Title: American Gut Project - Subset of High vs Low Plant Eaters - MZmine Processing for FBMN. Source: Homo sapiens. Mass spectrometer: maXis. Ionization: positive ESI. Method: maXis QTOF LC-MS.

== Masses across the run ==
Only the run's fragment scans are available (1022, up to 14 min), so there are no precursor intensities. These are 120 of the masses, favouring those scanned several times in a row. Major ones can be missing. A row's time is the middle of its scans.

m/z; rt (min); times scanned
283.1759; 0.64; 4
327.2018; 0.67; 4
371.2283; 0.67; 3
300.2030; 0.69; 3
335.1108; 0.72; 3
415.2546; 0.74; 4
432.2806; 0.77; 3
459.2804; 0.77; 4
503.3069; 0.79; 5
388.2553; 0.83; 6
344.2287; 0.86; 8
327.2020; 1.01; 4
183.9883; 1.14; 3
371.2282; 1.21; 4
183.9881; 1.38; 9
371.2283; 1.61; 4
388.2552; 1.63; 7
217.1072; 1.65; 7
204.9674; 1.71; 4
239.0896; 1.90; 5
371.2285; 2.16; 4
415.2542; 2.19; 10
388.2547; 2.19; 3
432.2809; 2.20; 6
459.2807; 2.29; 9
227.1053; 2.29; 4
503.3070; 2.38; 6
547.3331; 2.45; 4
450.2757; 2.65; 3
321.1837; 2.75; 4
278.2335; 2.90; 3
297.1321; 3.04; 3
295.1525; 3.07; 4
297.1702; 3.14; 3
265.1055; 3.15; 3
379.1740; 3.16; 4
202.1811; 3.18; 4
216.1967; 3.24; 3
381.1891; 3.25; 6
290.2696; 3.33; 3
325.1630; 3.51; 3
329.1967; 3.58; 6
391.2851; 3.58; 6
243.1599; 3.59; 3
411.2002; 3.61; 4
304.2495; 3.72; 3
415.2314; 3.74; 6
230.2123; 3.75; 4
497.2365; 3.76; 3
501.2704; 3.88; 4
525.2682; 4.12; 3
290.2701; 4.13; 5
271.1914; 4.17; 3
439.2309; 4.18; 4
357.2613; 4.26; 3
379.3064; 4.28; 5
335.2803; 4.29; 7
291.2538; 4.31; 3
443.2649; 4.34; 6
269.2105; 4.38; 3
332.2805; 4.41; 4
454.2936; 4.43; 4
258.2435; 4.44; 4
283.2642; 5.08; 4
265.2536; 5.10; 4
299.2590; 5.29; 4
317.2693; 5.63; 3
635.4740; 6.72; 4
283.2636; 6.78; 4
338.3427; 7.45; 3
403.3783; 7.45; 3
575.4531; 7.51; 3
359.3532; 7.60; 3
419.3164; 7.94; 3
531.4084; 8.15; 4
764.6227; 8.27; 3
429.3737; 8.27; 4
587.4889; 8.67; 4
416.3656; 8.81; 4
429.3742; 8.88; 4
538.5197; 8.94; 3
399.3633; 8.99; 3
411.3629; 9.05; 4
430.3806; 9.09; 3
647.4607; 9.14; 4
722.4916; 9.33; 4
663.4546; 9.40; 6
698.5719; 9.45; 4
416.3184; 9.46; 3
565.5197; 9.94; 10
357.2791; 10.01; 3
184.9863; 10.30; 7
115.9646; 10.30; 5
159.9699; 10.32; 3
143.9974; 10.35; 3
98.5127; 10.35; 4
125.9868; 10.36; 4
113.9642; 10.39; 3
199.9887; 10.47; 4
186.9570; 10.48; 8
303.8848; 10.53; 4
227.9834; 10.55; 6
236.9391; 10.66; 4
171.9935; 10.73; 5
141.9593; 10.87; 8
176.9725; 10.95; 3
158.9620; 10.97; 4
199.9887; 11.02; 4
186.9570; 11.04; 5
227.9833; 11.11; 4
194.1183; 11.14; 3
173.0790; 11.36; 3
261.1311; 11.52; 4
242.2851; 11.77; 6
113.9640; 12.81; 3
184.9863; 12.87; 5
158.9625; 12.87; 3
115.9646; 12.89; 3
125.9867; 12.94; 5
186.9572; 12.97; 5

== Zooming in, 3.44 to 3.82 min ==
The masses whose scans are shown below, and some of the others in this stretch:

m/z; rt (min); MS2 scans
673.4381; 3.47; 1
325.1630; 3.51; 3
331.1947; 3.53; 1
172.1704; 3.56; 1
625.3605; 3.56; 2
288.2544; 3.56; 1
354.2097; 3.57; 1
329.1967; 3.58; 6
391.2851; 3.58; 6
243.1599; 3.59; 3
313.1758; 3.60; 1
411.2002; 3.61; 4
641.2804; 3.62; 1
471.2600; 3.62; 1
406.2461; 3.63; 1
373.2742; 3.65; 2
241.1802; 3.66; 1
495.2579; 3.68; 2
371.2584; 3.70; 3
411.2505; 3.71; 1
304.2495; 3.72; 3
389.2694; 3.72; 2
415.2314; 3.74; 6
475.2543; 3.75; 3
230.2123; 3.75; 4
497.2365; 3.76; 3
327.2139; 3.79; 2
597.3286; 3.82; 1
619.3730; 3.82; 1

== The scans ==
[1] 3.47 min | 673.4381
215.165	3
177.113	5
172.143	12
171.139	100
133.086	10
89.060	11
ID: Tentatively CCCCCCCC(=O)OCCOCCOCCOCCOCCOCCOCCOCCOCCOCCOCCOCCO (C32H64O14, [M+H]+). Confidence 0.69.
Fragment ions: 89.060 C4H9O2+; 133.086 C6H13O3+; 171.139 C10H19O2+; 177.113 C8H17O4+
Structure candidates for C32H64O14 [M+H]+, most likely first: CCCCCCCC(=O)OCCOCCOCCOCCOCCOCCOCCOCCOCCOCCOCCOCCO, p=0.69; CCCCC(CC)C(=O)OCCOCCOCCOCCOCCOCCOCCOCCOCCOCCOCCOCCO, p=0.08; not listed, p=0.23

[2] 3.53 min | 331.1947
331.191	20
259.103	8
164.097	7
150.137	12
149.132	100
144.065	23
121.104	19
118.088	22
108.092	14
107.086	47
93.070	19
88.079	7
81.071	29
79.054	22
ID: By mass alone: 107.086 C8H11+, 93.070 C7H9+, 81.071 C6H9+, 79.054 C6H7+.

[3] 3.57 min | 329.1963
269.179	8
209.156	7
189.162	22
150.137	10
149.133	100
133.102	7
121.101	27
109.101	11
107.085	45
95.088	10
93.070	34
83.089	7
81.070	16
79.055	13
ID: Ion C17H29O6+, likely [M+H]+ of C17H28O6; structure open. Confidence 0.86.
Fragment ions: 79.055 C6H7+; 81.070 C6H9+; 93.070 C7H9+; 107.085 C8H11+; 109.101 C8H13+; 133.102 C10H13+; 149.133 C11H17+

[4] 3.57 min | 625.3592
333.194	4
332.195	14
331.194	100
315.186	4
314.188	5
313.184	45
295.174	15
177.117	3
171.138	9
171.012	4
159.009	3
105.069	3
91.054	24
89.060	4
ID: Tentative composition C34H57O6S2+. Confidence 0.89.
Fragment ions: 91.054 C7H7+; 171.012 C7H7O3S+; 171.138 C10H19O2+; 295.174 C17H27O2S+; 313.184 C17H29O3S+; 331.194 C17H31O4S+

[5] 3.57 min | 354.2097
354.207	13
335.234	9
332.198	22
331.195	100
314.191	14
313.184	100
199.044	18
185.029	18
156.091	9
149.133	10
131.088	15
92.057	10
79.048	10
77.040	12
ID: Tentative composition C19H32NO3S+.

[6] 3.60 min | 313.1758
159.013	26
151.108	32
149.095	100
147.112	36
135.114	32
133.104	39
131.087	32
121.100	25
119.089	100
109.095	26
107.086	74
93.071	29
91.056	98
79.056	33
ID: By mass alone: 151.108 C5H15N2O3+, 107.086 C8H11+, 93.071 C7H9+.

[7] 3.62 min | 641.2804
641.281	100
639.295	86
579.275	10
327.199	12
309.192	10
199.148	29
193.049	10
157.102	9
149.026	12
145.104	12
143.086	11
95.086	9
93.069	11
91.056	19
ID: By mass alone: 157.102 C12H13+, 143.086 C11H11+, 95.086 C7H11+.

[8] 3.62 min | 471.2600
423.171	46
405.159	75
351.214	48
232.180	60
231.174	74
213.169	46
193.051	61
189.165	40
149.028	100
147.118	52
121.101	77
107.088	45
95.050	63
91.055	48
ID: Tentative composition C24H39O9+. This scan alone may not settle the call.

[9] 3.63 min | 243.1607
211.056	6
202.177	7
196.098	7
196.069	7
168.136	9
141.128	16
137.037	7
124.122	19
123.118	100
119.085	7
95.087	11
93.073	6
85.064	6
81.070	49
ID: Ion C13H23O4+, likely [M+H]+ of C13H22O4; structure open. This scan alone may not settle the call. Confidence 0.77.
Fragment ions: 81.070 C6H9+; 123.118 C9H15+; 141.128 C9H17O+

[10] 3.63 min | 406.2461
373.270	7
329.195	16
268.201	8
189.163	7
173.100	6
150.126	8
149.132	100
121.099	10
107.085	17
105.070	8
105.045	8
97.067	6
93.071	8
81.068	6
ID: Tentative composition C19H36NO8+. Another ion of the same compound would help confirm this.

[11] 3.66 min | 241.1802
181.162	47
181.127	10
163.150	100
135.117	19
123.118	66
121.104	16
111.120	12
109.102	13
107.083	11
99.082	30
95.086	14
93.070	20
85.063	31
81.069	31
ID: Composition C14H25O3+; not identified further. This scan alone may not settle the call. Some main peaks are unassigned, so the spectrum may be mixed.

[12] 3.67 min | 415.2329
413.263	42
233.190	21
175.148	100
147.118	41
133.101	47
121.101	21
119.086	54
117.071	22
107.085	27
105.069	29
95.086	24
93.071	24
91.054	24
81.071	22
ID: Ion C21H35O8+, likely [M+H]+ of C21H34O8; structure open. Confidence 0.86.
Fragment ions: 81.071 C6H9+; 91.054 C7H7+; 93.071 C7H9+; 95.086 C7H11+; 107.085 C8H11+; 117.071 C9H9+; 119.086 C9H11+; 121.101 C9H13+; 133.101 C10H13+; 147.118 C11H15+; 233.190 C16H25O+

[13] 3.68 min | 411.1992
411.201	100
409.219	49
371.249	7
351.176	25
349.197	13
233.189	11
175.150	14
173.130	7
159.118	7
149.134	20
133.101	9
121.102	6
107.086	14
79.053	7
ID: Tentative composition C19H32NaO8+.

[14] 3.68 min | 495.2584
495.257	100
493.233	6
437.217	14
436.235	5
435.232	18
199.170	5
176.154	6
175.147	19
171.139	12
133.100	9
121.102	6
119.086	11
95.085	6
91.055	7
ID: Ion C24H40NaO9+, likely [M+Na]+ of C24H40O9; structure open. This scan alone may not settle the call. Confidence 0.84.
Fragment ions: 91.055 C7H7+; 95.085 C7H11+; 119.086 C9H11+; 121.102 C9H13+; 171.139 C10H19O2+; 199.170 C12H23O2+; 495.257 precursor

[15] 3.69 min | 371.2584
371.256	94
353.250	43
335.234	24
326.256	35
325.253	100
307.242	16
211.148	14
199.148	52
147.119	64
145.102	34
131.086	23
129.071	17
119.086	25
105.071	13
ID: Losses from the precursor: H2O to 353.250, CH2O2 to 325.253. By mass alone: 145.102 C11H13+, 131.086 C10H11+, 129.071 C10H9+, 119.086 C9H11+, 105.071 C8H9+.

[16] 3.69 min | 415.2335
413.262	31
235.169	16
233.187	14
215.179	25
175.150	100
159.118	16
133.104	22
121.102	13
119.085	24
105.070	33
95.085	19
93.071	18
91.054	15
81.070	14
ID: Ion C21H35O8+, likely [M+H]+ of C21H34O8; structure open. Confidence 0.86.
Fragment ions: 81.070 C6H9+; 91.054 C7H7+; 93.071 C7H9+; 95.085 C7H11+; 105.070 C8H9+; 119.085 C9H11+; 121.102 C9H13+; 159.118 C12H15+; 215.179 C16H23+

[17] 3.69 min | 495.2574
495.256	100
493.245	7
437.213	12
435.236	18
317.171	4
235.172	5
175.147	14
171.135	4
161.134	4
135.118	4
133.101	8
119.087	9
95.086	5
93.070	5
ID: Ion C24H40NaO9+, likely [M+Na]+ of C24H40O9; structure open.

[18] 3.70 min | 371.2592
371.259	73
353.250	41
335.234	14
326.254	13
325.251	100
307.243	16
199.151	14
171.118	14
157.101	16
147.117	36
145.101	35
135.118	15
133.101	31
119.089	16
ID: Composition C24H35O3+; not identified further.

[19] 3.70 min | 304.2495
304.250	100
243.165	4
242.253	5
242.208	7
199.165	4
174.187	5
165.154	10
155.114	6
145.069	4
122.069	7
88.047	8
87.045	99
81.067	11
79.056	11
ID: Tentative composition C16H34NO4+. This scan alone may not settle the call. Confidence 0.79.
Fragment ions: 87.045 C4H7O2+; 304.250 precursor

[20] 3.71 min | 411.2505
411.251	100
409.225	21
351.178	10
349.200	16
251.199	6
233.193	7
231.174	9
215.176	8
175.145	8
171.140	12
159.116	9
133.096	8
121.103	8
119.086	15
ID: Tentative composition C24H36NaO4+.

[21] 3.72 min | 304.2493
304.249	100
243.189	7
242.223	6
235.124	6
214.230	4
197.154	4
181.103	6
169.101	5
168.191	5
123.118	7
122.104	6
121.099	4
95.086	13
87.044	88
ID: Tentative composition C16H34NO4+. This scan alone may not settle the call. Confidence 0.75.
Fragment ions: 87.044 C4H7O2+; 95.086 C7H11+; 123.118 C9H15+; 304.249 precursor

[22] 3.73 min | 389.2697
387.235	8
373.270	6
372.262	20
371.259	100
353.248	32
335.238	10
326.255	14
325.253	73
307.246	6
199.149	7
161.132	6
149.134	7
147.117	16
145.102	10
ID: Tentatively 3,12-Diketocholanic acid, CC(CCC(=O)O)C1CCC2C3CCC4CC(=O)CCC4(C)C3CC(=O)C12C or a related isomer (C24H36O4, [M+H]+). Confidence 0.51. Class: Steroids and steroid derivatives.
Fragment ions: 145.102 C11H13+; 147.117 C11H15+; 149.134 C11H17+; 161.132 C12H17+; 199.149 C15H19+; 325.253 C23H33O+ loss of CH2O2 + H2O; 335.238 C24H31O+ loss of 3 H2O; 353.248 C24H33O2+ loss of 2 H2O; 371.259 C24H35O3+ loss of H2O
Structure candidates for C24H36O4 [M+H]+, most likely first: 3,12-Diketocholanic acid, CC(CCC(=O)O)C1CCC2C3CCC4CC(=O)CCC4(C)C3CC(=O)C12C, p=0.32; 7,12-Dioxo-5beta-cholan-24-oic acid, CC(CCC(=O)O)C1CCC2C3C(=O)CC4CCCCC4(C)C3CC(=O)C12C, p=0.05; not listed, p=0.63

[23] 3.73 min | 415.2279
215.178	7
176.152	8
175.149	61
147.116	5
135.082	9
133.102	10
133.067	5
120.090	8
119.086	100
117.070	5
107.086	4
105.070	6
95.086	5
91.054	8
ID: By mass alone: 135.082 C9H11O+, 133.102 C10H13+, 119.086 C9H11+, 105.070 C8H9+, 95.086 C7H11+, 91.054 C7H7+.

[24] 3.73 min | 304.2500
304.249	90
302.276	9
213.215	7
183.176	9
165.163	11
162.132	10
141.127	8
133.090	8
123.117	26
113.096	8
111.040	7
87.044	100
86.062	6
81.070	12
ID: Tentative composition C16H34NO4+. This scan alone may not settle the call. Confidence 0.74.
Fragment ions: 81.070 C6H9+; 87.044 C4H7O2+; 113.096 C7H13O+; 123.117 C9H15+; 141.127 C9H17O+; 183.176 C12H23O+; 304.249 precursor

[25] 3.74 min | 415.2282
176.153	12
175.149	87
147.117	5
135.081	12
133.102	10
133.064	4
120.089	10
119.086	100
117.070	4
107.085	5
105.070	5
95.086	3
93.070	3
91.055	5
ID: By mass alone: 133.102 C10H13+, 119.086 C9H11+, 105.070 C8H9+, 91.055 C7H7+.

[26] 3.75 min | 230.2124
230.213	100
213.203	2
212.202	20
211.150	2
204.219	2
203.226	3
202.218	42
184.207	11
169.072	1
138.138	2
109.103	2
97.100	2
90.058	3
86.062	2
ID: Tentative composition C13H28NO2+. This scan alone may not settle the call. Confidence 0.90.
Fragment ions: 184.207 C12H26N+ loss of CH2O2; 202.218 C12H28NO+ loss of CO; 212.202 C13H26NO+ loss of H2O; 230.213 precursor

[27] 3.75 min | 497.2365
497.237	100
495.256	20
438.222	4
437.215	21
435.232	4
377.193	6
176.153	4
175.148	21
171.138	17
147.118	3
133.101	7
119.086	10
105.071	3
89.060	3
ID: Tentative composition C23H38NaO10+. Confidence 0.68.
Fragment ions: 89.060 C4H9O2+; 105.071 C8H9+; 119.086 C9H11+; 133.101 C10H13+; 147.118 C11H15+; 171.138 C10H19O2+; 175.148 C13H19+; 377.193 C19H30NaO6+; 437.215 C21H34NaO8+ loss of C2H4O2; 438.222 C21H35NaO8+•; 497.237 precursor

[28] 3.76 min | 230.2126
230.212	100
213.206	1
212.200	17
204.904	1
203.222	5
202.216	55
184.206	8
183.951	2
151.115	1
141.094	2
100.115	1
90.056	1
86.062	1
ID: Tentative composition C13H28NO2+. This scan alone may not settle the call. Confidence 0.89.
Fragment ions: 184.206 C12H26N+ loss of CH2O2; 202.216 C12H28NO+ loss of CO; 230.212 precursor

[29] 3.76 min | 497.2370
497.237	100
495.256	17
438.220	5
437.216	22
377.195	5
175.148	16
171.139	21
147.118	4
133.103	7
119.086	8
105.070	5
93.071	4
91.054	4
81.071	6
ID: Tentative composition C23H38NaO10+. Confidence 0.68.
Fragment ions: 81.071 C6H9+; 91.054 C7H7+; 93.071 C7H9+; 105.070 C8H9+; 119.086 C9H11+; 171.139 C10H19O2+; 175.148 C13H19+; 377.195 C19H30NaO6+; 437.216 C21H34NaO8+ loss of C2H4O2; 497.237 precursor

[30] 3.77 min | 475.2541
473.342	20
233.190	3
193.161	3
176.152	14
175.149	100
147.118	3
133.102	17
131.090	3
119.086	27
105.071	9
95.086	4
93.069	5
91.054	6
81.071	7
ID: Tentative composition C22H36N4NaO6+. This spectrum alone may not be enough to confirm it. Confidence 0.60.
Fragment ions: 91.054 C7H7+; 93.069 C7H9+; 105.071 C8H9+; 119.086 C9H11+; 133.102 C10H13+; 175.149 C13H19+

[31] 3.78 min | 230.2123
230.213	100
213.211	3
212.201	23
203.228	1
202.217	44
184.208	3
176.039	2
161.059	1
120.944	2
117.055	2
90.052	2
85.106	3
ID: Ion C13H28NO2+, likely [M+H]+ of C13H27NO2; structure open. This scan alone may not settle the call. Confidence 0.79.
Fragment ions: 202.217 C12H28NO+ loss of CO; 212.201 C13H26NO+ loss of H2O; 230.213 precursor

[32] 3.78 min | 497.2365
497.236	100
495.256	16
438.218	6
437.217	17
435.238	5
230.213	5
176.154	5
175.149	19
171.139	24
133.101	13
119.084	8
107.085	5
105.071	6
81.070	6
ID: Tentative composition C23H38NaO10+. Confidence 0.68.
Fragment ions: 81.070 C6H9+; 105.071 C8H9+; 107.085 C8H11+; 133.101 C10H13+; 171.139 C10H19O2+; 175.149 C13H19+; 435.238 C22H36NaO7+ loss of CH2O3; 437.217 C21H34NaO8+ loss of C2H4O2; 497.236 precursor

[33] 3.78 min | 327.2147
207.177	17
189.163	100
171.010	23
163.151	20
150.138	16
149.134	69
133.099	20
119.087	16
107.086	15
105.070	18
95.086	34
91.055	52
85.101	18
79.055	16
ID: Tentative composition C18H31O5+. This scan alone may not settle the call.

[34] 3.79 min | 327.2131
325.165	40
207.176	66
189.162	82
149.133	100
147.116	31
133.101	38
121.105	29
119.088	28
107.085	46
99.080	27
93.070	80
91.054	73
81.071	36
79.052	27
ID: By mass alone: 149.133 C11H17+, 133.101 C10H13+, 93.070 C7H9+, 91.054 C7H7+. Possible markers: 91.054 (benzyl or tropylium).

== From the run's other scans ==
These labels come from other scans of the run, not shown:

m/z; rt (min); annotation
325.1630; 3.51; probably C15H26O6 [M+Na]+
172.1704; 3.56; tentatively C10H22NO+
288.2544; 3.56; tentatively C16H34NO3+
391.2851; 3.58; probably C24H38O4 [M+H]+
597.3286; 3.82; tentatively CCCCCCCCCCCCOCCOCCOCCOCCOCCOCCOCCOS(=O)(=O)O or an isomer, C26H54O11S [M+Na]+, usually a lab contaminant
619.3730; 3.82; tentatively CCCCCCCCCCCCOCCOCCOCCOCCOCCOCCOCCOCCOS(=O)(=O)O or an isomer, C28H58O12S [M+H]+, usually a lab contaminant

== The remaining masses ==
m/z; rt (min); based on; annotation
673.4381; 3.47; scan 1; tentatively CCCCCCCC(=O)OCCOCCOCCOCCOCCOCCOCCOCCOCCOCCOCCOCCO, C32H64O14 [M+H]+, usually a lab contaminant
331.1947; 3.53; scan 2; not assigned
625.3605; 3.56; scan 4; tentatively C34H57O6S2+
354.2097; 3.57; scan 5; tentatively C19H32NO3S+
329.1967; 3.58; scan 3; probably C17H28O6 [M+H]+
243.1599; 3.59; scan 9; probably C13H22O4 [M+H]+
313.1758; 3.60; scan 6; not assigned
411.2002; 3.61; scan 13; tentatively C19H32NaO8+
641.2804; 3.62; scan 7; not assigned
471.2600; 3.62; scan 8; tentatively C24H39O9+
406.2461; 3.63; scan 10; tentatively C19H36NO8+
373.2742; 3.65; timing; probably [M+H-H2O]+ of the molecule that gives 391.2851 (C24H38O4)
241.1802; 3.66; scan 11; probably C14H25O3+ (the spectrum may be mixed)
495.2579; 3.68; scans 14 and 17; probably C24H40O9 [M+Na]+
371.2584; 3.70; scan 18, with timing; probably [M+H-H2O]+ of the molecule that gives 389.2694 (tentatively 3,12-Diketocholanic acid or an isomer)
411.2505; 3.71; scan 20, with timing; probably [M+Na]+ of the molecule that gives 389.2694 (tentatively 3,12-Diketocholanic acid or an isomer)
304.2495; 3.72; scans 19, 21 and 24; tentatively C16H34NO4+
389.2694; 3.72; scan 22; tentatively 3,12-Diketocholanic acid or an isomer, C24H36O4 [M+H]+
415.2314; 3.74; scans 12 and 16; probably C21H34O8 [M+H]+
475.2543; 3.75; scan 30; tentatively C22H36N4NaO6+
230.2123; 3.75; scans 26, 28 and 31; probably C13H27NO2 [M+H]+
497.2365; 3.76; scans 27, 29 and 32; tentatively C23H38NaO10+
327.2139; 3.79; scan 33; tentatively C18H31O5+

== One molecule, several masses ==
- At 3.58 min, 2 masses probably come from one molecule, C24H38O4: 391.2851 [M+H]+ and 373.2742 [M+H-H2O]+.
- At 3.72 min, 3 masses probably come from one molecule, tentatively 3,12-Diketocholanic acid or an isomer (C24H36O4): 389.2694 [M+H]+, 411.2505 [M+Na]+ and 371.2584 [M+H-H2O]+.